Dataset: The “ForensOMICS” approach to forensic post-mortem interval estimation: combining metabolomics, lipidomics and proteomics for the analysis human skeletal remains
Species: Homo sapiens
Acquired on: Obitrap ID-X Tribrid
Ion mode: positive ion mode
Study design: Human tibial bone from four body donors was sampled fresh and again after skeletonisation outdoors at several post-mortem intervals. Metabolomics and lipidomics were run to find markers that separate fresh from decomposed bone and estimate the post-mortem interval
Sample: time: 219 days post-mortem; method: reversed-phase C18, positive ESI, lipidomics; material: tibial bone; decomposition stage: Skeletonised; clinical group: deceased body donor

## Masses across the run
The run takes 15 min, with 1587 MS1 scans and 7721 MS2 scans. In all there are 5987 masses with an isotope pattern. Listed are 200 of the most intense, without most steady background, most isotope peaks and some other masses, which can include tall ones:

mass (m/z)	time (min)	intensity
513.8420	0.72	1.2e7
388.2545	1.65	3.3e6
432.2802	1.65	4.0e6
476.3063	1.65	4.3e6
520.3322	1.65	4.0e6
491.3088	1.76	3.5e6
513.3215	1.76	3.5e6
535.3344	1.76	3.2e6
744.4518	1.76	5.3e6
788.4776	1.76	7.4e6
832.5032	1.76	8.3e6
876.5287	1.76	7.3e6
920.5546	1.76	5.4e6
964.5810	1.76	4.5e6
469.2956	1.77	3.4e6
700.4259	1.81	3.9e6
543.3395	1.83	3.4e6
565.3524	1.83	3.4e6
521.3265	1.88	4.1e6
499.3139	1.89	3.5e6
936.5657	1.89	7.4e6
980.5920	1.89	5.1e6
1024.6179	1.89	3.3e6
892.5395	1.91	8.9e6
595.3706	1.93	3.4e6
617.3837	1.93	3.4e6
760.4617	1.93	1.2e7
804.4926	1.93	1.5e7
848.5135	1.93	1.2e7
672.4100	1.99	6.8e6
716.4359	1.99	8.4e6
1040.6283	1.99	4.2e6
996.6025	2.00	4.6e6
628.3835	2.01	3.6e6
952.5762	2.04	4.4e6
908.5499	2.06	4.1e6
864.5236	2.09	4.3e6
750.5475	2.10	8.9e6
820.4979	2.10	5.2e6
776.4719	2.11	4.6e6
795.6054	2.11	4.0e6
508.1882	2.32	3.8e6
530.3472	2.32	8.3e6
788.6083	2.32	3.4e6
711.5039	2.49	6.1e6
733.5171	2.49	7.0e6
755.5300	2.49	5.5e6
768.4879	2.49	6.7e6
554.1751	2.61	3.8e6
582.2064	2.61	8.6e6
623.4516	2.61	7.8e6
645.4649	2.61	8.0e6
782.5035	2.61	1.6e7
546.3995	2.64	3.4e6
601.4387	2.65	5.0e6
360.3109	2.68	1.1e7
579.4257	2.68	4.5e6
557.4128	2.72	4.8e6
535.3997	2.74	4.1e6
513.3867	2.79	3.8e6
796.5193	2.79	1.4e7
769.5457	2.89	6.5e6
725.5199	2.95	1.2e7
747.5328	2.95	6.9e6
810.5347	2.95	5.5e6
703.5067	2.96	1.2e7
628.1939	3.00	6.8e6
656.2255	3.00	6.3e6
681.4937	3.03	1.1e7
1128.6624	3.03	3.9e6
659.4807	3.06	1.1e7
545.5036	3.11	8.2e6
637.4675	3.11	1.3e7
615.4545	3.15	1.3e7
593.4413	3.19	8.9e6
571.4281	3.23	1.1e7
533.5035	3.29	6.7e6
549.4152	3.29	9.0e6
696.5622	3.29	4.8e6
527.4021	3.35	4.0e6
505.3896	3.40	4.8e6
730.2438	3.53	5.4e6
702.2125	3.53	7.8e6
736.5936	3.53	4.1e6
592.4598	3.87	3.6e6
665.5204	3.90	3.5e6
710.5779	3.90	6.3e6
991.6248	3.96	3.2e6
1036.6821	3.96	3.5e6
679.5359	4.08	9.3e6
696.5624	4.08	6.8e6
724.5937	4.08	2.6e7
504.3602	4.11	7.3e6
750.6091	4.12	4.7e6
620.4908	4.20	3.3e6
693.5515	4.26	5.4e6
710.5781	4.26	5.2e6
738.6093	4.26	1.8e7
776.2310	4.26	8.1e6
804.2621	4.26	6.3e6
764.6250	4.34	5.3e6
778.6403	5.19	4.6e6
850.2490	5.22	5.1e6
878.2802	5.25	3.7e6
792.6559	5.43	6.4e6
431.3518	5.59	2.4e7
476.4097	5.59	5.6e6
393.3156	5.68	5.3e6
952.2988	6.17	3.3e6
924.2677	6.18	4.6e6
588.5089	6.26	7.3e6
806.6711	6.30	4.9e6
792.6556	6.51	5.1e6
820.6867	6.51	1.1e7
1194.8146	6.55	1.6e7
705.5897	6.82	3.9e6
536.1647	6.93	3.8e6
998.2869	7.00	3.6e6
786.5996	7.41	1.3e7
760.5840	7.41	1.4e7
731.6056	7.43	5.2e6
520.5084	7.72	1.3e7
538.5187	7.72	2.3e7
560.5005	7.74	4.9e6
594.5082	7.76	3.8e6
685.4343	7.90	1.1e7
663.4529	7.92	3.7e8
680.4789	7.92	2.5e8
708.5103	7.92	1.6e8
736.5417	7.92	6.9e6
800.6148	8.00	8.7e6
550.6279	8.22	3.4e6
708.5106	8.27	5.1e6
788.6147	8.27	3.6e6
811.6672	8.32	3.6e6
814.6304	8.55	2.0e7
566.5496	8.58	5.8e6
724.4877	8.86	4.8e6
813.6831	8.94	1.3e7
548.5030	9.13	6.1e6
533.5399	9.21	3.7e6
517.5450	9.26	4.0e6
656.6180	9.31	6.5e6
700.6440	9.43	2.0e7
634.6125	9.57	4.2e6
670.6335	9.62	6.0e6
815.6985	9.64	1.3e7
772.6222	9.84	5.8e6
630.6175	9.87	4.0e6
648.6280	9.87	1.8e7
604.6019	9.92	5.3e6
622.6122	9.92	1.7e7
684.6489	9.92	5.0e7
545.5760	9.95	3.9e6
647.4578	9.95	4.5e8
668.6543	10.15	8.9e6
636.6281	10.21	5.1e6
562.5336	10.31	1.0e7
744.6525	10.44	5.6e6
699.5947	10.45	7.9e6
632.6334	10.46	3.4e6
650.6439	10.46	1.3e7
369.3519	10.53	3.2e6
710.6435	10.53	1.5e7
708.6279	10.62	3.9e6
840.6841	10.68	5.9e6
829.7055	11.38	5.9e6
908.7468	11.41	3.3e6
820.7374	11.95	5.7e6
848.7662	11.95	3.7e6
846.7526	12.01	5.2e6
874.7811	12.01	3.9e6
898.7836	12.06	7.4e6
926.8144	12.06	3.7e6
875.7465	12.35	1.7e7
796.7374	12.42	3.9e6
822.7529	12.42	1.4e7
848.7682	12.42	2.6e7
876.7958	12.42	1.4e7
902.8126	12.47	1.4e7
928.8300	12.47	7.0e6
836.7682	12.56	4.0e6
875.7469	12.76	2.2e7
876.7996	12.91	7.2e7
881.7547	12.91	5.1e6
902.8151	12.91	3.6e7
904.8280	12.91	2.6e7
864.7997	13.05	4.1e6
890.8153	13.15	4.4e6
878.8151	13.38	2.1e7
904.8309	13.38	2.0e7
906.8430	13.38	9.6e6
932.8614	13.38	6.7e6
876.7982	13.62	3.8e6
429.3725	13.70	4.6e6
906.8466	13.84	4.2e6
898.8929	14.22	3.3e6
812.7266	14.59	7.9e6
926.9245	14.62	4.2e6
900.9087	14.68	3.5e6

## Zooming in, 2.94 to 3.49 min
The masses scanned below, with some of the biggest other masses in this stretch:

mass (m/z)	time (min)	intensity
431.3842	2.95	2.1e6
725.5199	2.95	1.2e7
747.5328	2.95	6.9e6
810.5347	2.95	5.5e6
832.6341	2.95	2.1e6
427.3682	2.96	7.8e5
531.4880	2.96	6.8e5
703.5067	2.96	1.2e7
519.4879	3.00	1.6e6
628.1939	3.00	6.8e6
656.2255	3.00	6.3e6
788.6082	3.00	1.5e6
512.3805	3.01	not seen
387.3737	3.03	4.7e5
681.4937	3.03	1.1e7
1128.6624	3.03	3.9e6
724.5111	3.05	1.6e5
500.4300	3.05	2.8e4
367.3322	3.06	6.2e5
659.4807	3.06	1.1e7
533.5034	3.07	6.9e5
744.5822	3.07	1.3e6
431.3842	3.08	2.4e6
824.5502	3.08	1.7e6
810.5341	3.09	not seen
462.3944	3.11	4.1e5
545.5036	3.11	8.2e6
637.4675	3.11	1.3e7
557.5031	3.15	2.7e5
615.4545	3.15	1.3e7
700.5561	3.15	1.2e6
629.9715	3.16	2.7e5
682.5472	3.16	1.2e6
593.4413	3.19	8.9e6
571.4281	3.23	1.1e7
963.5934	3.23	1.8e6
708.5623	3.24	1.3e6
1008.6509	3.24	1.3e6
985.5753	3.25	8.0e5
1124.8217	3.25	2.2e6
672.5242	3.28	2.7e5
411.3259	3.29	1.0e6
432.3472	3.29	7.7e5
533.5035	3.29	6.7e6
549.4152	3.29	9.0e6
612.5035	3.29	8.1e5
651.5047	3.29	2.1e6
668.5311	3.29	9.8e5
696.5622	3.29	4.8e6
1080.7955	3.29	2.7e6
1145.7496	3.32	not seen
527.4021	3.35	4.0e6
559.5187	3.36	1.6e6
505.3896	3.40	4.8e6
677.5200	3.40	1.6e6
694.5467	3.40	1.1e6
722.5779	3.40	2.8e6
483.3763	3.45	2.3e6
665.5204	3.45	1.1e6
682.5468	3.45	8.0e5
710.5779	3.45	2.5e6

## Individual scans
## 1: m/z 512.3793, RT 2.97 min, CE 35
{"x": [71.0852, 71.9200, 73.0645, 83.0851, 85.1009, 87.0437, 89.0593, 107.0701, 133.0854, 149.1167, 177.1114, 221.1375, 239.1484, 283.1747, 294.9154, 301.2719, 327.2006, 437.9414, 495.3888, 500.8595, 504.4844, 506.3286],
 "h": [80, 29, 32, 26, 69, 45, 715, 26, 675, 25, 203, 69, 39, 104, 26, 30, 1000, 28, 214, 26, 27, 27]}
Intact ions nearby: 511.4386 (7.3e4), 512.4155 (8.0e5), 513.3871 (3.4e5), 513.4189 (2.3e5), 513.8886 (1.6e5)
Small ions: 89.0593 C4H9O2+, 85.1009 C6H13+, 71.0852 C5H11+. Commonly read as 89.0593 (polyethylene glycol unit), though other structures fit. Candidate ion formulas, none certain: C25H54NO9+ 0.45. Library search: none.

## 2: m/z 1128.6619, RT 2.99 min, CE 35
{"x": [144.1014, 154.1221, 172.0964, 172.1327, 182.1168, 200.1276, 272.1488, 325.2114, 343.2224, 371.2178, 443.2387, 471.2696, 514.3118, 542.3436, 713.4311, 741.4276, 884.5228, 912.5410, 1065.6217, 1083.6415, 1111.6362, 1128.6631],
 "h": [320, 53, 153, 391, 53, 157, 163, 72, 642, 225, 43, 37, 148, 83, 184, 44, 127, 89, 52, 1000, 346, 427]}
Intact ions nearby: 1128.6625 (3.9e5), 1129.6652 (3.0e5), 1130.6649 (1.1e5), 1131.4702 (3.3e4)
Neutral formula C54H90N6O18 ([M+NH4]+); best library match valinomycin, SMILES CC1OC(=O)C(C(C)C)N=C(O)C(C(C)C)OC(=O)C(C(C)C)N=C(O)C(C)OC(=O)C(C(C)C)N=C(O)C(C(C)C)OC(=O)C(C(C)C)N=C(O)C(C)OC(=O)C(C(C)C)N=C(O)C(C(C)C)OC(=O)C(C(C)C)N=C1O.
Assigned peaks: 144.1014: C7H14NO2+ | 154.1221: C9H16NO+ | 172.0964: C8H14NO3+ | 172.1327: C9H18NO2+ | 182.1168: C10H16NO2+ | 200.1276: C10H18NO3+ | 884.5228: C43H74N5O14+ | 1083.6415: C53H91N6O17+ (CH3NO lost) | 1111.6362: C54H91N6O18+ (NH3 lost) | 1128.6631: C54H94N7O18+ precursor

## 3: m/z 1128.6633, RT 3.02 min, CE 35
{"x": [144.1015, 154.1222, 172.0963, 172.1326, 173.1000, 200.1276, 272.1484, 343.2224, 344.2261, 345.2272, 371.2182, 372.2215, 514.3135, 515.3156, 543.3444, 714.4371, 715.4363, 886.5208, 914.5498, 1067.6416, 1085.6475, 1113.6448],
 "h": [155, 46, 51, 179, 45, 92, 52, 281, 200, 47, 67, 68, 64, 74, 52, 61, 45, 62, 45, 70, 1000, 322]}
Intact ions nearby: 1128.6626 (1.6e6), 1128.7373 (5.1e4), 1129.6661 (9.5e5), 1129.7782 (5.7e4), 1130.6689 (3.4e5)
Ion C54H94N7O18+, likely [M+NH4]+ of C54H90N6O18; structure open.

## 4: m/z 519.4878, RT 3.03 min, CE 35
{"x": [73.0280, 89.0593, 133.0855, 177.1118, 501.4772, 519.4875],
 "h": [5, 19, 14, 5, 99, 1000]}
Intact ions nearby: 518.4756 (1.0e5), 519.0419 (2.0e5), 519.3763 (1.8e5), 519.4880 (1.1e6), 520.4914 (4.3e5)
Precursor loses H2O to 501.4772. Small ions: 89.0593 C4H9O2+, 73.0280 C3H5O2+. Commonly read as 89.0593 (polyethylene glycol unit), though other structures fit. No formula scored well. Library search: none.

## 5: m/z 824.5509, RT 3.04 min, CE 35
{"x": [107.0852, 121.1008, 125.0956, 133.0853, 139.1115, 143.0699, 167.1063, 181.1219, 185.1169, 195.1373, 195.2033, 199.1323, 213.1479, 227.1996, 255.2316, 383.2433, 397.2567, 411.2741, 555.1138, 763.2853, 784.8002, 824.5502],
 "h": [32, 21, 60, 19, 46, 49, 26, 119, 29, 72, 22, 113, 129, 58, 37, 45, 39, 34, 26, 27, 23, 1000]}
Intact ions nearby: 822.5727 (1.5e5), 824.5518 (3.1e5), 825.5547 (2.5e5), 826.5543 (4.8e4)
The ion is C45H78NO12+. (p = 1.00).
Assigned peaks: 107.0852: C8H11+ | 121.1008: C9H13+ | 125.0956: C8H13O+ | 139.1115: C9H15O+ | 143.0699: C7H11O3+ | 167.1063: C10H15O2+ | 181.1219: C11H17O2+ | 185.1169: C10H17O3+ | 195.1373: C12H19O2+ | 199.1323: C11H19O3+ | 213.1479: C12H21O3+ | 227.1996: C14H27O2+ | 255.2316: C16H31O2+ | 383.2433: C24H33NO3+• | 397.2567: C22H37O6+ | 411.2741: C23H39O6+ | 824.5502: C45H78NO12+ precursor

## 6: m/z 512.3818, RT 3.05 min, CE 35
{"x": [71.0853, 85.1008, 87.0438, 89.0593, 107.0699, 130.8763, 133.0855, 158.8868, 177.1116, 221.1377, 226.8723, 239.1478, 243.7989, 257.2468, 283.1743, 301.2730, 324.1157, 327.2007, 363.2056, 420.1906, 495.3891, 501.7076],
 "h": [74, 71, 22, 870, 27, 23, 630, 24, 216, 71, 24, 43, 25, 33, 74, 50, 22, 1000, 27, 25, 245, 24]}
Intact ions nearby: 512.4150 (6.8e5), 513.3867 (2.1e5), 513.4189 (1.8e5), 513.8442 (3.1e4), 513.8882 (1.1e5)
Small ions: 89.0593 C4H9O2+, 85.1008 C6H13+, 71.0853 C5H11+. Commonly read as 89.0593 (polyethylene glycol unit), though other structures fit. No formula scored well. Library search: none.

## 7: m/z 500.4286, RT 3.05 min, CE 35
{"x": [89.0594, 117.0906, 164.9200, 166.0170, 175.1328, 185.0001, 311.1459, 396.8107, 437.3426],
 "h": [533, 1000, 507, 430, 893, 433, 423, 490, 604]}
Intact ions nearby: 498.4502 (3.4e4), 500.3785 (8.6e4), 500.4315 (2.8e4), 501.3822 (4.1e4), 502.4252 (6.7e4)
Ion formula probably C29H58NO5+. A better scan would help confirm this. The spectrum may be mixed.

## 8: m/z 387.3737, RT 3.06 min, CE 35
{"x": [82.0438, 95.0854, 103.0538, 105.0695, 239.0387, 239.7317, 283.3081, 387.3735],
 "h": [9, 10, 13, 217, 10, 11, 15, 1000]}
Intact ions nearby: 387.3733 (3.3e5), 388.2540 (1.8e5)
Small ions: 105.0695 C8H9+, 103.0538 C8H7+. Candidate ion formulas, none certain: C26H47N2+ 0.44. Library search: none.

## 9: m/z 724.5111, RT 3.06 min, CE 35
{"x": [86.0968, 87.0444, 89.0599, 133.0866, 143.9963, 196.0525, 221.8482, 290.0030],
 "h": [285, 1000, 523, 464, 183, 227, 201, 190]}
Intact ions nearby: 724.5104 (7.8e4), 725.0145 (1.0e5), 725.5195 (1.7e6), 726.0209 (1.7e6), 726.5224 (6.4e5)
Small ions: 89.0599 C4H9O2+, 87.0444 C4H7O2+, 86.0968 C5H12N+. Commonly read as 89.0599 (polyethylene glycol unit), 86.0968 (leucine or isoleucine immonium), though other structures fit. No formula scored well. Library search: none. The spectrum may be mixed.

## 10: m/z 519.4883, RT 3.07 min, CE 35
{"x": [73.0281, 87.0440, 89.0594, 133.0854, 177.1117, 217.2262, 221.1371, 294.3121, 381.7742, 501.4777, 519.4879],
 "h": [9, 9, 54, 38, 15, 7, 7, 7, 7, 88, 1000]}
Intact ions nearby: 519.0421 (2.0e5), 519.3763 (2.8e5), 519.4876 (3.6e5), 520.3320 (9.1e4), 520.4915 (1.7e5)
Precursor loses H2O to 501.4777. Small ions: 89.0594 C4H9O2+, 87.0440 C4H7O2+, 73.0281 C3H5O2+. Commonly read as 89.0594 (polyethylene glycol unit), though other structures fit. No formula scored well. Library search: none. The spectrum may be mixed.

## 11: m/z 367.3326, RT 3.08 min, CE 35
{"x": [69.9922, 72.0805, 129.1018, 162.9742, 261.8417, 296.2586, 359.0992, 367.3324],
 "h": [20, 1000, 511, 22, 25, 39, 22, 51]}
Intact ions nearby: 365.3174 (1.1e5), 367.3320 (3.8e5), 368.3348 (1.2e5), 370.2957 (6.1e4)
Ion C22H43N2O2+, likely [M+H]+ of C22H42N2O2; structure open. (p = 0.73).
Assigned peaks: 72.0805: C4H10N+ | 129.1018: C6H13N2O+ | 367.3324: C22H43N2O2+ precursor
Candidates for C22H42N2O2 [M+H]+, with the chance of each: CCCCCCCCCCCCCCCC(=O)NCC(=O)N1CCCC1 (in silico) 0.14 | not listed 0.86

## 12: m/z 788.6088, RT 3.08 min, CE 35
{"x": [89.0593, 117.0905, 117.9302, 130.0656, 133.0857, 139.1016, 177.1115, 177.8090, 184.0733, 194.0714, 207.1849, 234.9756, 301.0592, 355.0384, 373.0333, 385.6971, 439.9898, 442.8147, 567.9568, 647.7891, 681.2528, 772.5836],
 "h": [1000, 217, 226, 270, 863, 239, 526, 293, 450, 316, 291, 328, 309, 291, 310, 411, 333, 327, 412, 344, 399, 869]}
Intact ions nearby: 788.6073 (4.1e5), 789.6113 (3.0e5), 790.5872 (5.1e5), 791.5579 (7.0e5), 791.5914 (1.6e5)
Small ions: 117.0905 C6H13O2+, 89.0593 C4H9O2+. Commonly read as 89.0593 (polyethylene glycol unit), though other structures fit. No formula scored well. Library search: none.

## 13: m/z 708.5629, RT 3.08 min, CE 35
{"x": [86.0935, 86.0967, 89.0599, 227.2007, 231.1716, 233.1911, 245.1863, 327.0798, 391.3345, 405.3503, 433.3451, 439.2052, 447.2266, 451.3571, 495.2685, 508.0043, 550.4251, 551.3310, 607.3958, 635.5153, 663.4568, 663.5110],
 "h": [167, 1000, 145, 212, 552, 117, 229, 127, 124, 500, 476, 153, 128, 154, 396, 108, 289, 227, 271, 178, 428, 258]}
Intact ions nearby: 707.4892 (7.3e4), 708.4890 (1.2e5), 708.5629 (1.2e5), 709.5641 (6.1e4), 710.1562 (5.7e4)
Small ions: 89.0599 C4H9O2+, 86.0967 C5H12N+. Commonly read as 86.0967 (leucine or isoleucine immonium), though other structures fit. No formula scored well. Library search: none. The spectrum may be mixed.

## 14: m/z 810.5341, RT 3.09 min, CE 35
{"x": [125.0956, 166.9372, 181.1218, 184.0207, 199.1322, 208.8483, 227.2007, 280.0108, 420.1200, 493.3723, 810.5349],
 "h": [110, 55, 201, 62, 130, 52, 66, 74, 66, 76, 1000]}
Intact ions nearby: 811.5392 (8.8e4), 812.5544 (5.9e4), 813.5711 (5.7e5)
Ion C44H76NO12+, likely [M+NH4]+ of C44H72O12; structure open. (p = 0.93).
Assigned peaks: 125.0956: C8H13O+ | 181.1218: C11H17O2+ | 199.1322: C11H19O3+ | 227.2007: C14H27O2+ | 493.3723: C26H53O8+ | 810.5349: C44H76NO12+ precursor
Candidates for C44H72O12 [M+NH4]+, with the chance of each: Tetranactin, CCC1CC2CCC(O2)C(C)C(=O)OC(CC)CC2CCC(O2)C(C)C(=O)OC(CC)CC2CCC(O2)C(C)C(=O)OC(CC)CC2CCC(O2)C(C)C(=O)O1 0.48 | CCC1CC2CCC(O2)C(C)C(=O)OC(C(C)C)CC2CCC(O2)C(C)C(=O)OC(CC)CC2CCC(O2)C(C)C(=O)OC(C)CC2CCC(O2)C(C)C(=O)O1 0.17 | CCC1CC2CCC(O2)C(C)C(=O)OC(C)CC2CCC(O2)C(C)C(=O)OC(C(C)C)CC2CCC(O2)C(C)C(=O)OC(CC)CC2CCC(O2)C(C)C(=O)O1 0.09 | not listed 0.26

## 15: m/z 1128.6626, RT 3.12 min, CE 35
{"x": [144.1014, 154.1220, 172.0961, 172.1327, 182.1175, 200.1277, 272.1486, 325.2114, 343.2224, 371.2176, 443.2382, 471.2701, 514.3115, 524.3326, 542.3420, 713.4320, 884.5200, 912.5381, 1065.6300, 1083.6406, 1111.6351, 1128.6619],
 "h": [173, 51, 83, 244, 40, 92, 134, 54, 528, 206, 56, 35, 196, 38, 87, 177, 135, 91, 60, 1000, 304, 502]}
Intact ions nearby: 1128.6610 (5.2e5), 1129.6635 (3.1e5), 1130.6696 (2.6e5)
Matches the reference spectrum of valinomycin. Formula C54H90N6O18, ion [M+NH4]+, structure CC1OC(=O)C(C(C)C)N=C(O)C(C(C)C)OC(=O)C(C(C)C)N=C(O)C(C)OC(=O)C(C(C)C)N=C(O)C(C(C)C)OC(=O)C(C(C)C)N=C(O)C(C)OC(=O)C(C(C)C)N=C(O)C(C(C)C)OC(=O)C(C(C)C)N=C1O.
Assigned peaks: 144.1014: C7H14NO2+ | 154.1220: C9H16NO+ | 172.0961: C8H14NO3+ | 172.1327: C9H18NO2+ | 182.1175: C10H16NO2+ | 200.1277: C10H18NO3+ | 272.1486: C13H22NO5+ | 1065.6300: C53H89N6O16+ (CH5NO2 lost) | 1083.6406: C53H91N6O17+ (CH3NO lost) | 1111.6351: C54H91N6O18+ (NH3 lost) | 1128.6619: C54H94N7O18+ precursor

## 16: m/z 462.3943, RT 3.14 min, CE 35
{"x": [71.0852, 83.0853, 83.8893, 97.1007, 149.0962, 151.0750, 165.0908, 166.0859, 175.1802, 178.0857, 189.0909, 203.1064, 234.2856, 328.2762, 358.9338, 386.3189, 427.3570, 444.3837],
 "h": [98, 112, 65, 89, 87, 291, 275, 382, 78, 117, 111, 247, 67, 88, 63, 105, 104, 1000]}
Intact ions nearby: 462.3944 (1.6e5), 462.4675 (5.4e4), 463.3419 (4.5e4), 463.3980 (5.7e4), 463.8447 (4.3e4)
Ion formula probably C29H52NO3+. (p = 0.66).
Assigned peaks: 71.0852: C5H11+ | 83.0853: C6H11+ | 97.1007: C7H13+ | 149.0962: C10H13O+ | 151.0750: C9H11O2+ | 165.0908: C10H13O2+ | 166.0859: C9H12NO2+ | 178.0857: C10H12NO2+ | 189.0909: C12H13O2+ | 203.1064: C13H15O2+ | 427.3570: C29H47O2+ (H2O + NH3 lost) | 444.3837: C29H50NO2+ (H2O lost)

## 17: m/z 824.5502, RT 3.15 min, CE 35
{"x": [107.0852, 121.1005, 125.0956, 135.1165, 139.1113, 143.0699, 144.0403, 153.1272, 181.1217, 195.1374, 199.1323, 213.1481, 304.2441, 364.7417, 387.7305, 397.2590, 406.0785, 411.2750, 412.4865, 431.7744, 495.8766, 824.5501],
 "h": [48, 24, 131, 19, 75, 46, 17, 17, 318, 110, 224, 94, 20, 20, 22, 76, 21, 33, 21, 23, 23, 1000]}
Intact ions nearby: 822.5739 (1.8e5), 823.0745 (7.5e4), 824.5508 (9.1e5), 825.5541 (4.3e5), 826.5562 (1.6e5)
The ion is C45H78NO12+. (p = 1.00). Class: Carboxylic acids and derivatives.
Assigned peaks: 107.0852: C8H11+ | 121.1005: C9H13+ | 125.0956: C8H13O+ | 135.1165: C10H15+ | 139.1113: C9H15O+ | 143.0699: C7H11O3+ | 153.1272: C10H17O+ | 181.1217: C11H17O2+ | 195.1374: C12H19O2+ | 199.1323: C11H19O3+ | 213.1481: C12H21O3+ | 397.2590: C25H35NO3+• | 411.2750: C26H37NO3+• | 824.5501: C45H78NO12+ precursor

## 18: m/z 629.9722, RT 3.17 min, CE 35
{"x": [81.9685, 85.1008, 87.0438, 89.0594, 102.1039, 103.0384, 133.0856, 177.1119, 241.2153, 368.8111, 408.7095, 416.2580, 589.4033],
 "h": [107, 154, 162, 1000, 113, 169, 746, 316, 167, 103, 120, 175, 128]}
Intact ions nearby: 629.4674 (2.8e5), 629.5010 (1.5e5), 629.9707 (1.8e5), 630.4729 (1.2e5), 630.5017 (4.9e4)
Small ions: 103.0384 C4H7O3+, 89.0594 C4H9O2+, 87.0438 C4H7O2+, 85.1008 C6H13+. Commonly read as 89.0594 (polyethylene glycol unit), though other structures fit. No formula scored well. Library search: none. The spectrum may be mixed.

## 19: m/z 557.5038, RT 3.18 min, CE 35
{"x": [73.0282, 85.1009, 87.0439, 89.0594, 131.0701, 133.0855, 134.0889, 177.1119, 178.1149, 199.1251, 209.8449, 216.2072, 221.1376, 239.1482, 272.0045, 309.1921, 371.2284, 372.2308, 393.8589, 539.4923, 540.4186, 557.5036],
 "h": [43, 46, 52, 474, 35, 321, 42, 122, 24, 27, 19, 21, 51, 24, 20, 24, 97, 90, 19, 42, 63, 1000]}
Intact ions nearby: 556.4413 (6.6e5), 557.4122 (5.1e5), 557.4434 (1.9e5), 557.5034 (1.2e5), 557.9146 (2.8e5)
Small ions: 131.0701 C6H11O3+, 89.0594 C4H9O2+, 87.0439 C4H7O2+, 85.1009 C6H13+, 73.0282 C3H5O2+. Commonly read as 89.0594 (polyethylene glycol unit), though other structures fit. No formula scored well. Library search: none. The spectrum may be mixed.

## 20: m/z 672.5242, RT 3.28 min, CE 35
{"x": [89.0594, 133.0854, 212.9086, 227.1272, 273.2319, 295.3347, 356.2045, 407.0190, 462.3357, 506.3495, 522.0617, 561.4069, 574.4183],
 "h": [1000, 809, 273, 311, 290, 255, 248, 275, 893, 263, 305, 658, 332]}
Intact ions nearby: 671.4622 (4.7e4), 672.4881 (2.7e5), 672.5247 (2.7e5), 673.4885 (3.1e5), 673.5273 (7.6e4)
Small ions: 89.0594 C4H9O2+. Commonly read as 89.0594 (polyethylene glycol unit), though other structures fit. No formula scored well. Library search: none. The spectrum may be mixed.

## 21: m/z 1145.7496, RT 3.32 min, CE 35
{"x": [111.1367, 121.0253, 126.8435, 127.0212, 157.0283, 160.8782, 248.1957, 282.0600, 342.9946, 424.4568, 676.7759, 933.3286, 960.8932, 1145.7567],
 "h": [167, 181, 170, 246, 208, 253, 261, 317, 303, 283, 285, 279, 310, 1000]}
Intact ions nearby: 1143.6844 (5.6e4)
Ion formula probably C56H114KO20+. Another ion of the same compound would help confirm this.

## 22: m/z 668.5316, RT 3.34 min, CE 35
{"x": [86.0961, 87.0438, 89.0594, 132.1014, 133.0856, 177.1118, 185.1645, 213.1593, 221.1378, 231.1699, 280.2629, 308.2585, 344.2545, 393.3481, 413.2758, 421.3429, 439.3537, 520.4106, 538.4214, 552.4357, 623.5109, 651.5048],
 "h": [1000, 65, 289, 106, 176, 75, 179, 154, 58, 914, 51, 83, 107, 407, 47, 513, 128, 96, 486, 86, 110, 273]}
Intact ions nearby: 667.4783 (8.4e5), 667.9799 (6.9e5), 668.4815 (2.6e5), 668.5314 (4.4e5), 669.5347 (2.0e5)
Ion C36H70N5O6+, likely [M+NH4]+ of C36H66N4O6; structure open. (p = 0.97). Class: Peptidomimetics.
Assigned peaks: 86.0961: C5H12N+ | 87.0438: C4H7O2+ | 132.1014: C6H14NO2+ | 185.1645: C10H21N2O+ | 213.1593: C11H21N2O2+ | 231.1699: C11H23N2O3+ | 280.2629: C18H34NO+ | 308.2585: C19H34NO2+ | 421.3429: C25H45N2O3+ | 552.4357: C31H58N3O5+ (C5H12N2O lost) | 623.5109: C35H67N4O5+ (CH3NO lost) | 651.5048: C36H67N4O6+ (NH3 lost)

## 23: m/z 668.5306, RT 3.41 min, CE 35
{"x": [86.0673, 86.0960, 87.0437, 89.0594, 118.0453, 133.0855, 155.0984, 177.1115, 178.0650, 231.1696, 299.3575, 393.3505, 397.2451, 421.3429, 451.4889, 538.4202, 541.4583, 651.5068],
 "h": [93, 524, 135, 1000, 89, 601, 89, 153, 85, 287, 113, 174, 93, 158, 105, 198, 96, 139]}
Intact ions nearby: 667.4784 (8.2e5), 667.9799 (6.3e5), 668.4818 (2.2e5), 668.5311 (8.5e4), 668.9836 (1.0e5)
Ion C36H70N5O6+, likely [M+NH4]+ of C36H66N4O6; structure open. A better scan would help confirm this. (p = 0.90) The spectrum may be mixed.
Assigned peaks: 86.0960: C5H12N+ | 87.0437: C4H7O2+ | 178.0650: C13H8N+ | 231.1696: C11H23N2O3+ | 421.3429: C25H45N2O3+ | 538.4202: C30H56N3O5+ (C6H14N2O lost)

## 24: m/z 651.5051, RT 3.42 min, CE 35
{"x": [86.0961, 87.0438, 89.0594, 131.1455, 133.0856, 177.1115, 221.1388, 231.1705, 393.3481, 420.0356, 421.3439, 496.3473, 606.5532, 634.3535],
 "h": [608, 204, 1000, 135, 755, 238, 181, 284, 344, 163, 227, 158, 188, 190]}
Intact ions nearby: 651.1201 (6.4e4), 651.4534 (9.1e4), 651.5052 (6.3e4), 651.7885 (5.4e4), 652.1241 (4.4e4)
Appears at about the same time as scan 22, and the two masses fit one molecule, C36H66N4O6, as [M+NH4]+ there and [M+H]+ here. That would make the ion C36H67N4O6+.
Assigned peaks: 86.0961: C5H12N+ | 87.0438: C4H7O2+ | 231.1705: C11H23N2O3+ | 496.3473: C27H48N2O6+•

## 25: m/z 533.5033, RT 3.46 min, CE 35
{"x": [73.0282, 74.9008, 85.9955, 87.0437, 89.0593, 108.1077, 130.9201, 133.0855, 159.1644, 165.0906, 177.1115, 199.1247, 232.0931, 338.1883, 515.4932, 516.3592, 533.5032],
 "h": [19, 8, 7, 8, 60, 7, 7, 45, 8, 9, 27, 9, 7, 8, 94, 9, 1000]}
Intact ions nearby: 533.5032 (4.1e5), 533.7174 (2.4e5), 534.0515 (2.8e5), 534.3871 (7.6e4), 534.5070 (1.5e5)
Ion formula probably C34H65N2O2+. A better scan would help confirm this. (p = 0.75) The spectrum may be mixed.
Assigned peaks: 73.0282: C3H5O2+ | 87.0437: C4H7O2+ | 165.0906: C10H13O2+ | 515.4932: C34H63N2O+ (H2O lost) | 533.5032: C34H65N2O2+ precursor

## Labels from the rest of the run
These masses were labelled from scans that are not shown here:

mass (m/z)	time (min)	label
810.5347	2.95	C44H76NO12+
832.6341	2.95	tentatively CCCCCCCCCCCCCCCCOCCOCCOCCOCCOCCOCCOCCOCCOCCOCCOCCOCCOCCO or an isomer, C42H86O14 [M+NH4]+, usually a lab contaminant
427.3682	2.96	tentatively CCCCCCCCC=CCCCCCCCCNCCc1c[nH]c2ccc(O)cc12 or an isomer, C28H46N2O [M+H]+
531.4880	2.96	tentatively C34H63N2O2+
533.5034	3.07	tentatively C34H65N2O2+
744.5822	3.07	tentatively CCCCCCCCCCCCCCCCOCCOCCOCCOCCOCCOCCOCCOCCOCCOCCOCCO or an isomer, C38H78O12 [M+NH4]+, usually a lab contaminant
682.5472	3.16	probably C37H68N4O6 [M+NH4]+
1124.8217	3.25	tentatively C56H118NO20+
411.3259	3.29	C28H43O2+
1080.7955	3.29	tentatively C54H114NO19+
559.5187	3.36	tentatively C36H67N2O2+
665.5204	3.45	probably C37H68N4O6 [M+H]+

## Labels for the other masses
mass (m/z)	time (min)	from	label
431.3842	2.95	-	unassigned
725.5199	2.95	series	probably an ethoxylated polymer, one of a series 44.026 Da apart in neutral mass
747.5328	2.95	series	probably an ethoxylated polymer, one of a series 44.026 Da apart in neutral mass
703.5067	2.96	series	probably an ethoxylated polymer, one of a series 44.026 Da apart in neutral mass
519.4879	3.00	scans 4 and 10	unassigned
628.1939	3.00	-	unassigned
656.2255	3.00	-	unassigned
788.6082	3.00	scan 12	unassigned
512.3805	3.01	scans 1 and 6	unassigned
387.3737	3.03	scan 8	unassigned
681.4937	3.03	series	probably an ethoxylated polymer, one of a series 44.026 Da apart in neutral mass
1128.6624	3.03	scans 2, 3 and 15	putatively valinomycin, C54H90N6O18 [M+NH4]+
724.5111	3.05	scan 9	unassigned
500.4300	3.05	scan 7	tentatively C29H58NO5+ (the spectrum may be mixed)
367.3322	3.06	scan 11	probably C22H42N2O2 [M+H]+
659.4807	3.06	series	probably an ethoxylated polymer, one of a series 44.026 Da apart in neutral mass
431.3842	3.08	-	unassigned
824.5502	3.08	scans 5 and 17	C45H78NO12+
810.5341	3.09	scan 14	probably C44H72O12 [M+NH4]+ (not in the survey scan, so doubtful)
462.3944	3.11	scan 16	tentatively C29H52NO3+
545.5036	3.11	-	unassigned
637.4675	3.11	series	probably an ethoxylated polymer, one of a series 44.026 Da apart in neutral mass
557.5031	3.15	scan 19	unassigned
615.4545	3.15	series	probably an ethoxylated polymer, one of a series 44.026 Da apart in neutral mass
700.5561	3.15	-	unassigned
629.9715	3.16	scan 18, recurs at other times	unassigned (perhaps background, or a peak's tail)
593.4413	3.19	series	probably an ethoxylated polymer, one of a series 44.026 Da apart in neutral mass
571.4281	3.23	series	probably an ethoxylated polymer, one of a series 44.026 Da apart in neutral mass
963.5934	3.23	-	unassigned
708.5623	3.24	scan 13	unassigned
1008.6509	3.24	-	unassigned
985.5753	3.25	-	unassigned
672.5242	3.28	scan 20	unassigned
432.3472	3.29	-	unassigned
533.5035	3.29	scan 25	tentatively C34H65N2O2+ (the spectrum may be mixed)
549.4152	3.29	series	probably an ethoxylated polymer, one of a series 44.026 Da apart in neutral mass
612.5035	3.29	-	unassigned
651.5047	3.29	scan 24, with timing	probably [M+H]+ of the molecule that gives 668.5311 (C36H66N4O6)
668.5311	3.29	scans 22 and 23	probably C36H66N4O6 [M+NH4]+
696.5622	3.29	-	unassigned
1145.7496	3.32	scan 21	tentatively C56H114KO20+ (not in the survey scan, so doubtful)
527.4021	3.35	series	probably an ethoxylated polymer, one of a series 44.026 Da apart in neutral mass
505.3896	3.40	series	probably an ethoxylated polymer, one of a series 44.026 Da apart in neutral mass
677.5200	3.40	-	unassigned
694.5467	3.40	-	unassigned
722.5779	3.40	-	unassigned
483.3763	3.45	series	probably an ethoxylated polymer, one of a series 44.026 Da apart in neutral mass
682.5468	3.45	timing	probably [M+NH4]+ of the molecule that gives 665.5204 (C37H68N4O6)
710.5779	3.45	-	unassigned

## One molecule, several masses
- At 3.29 min, 2 masses probably come from one molecule, C36H66N4O6: 668.5311 [M+NH4]+ and 651.5047 [M+H]+.
- At 3.45 min, 2 masses probably come from one molecule, C37H68N4O6: 665.5204 [M+H]+ and 682.5468 [M+NH4]+.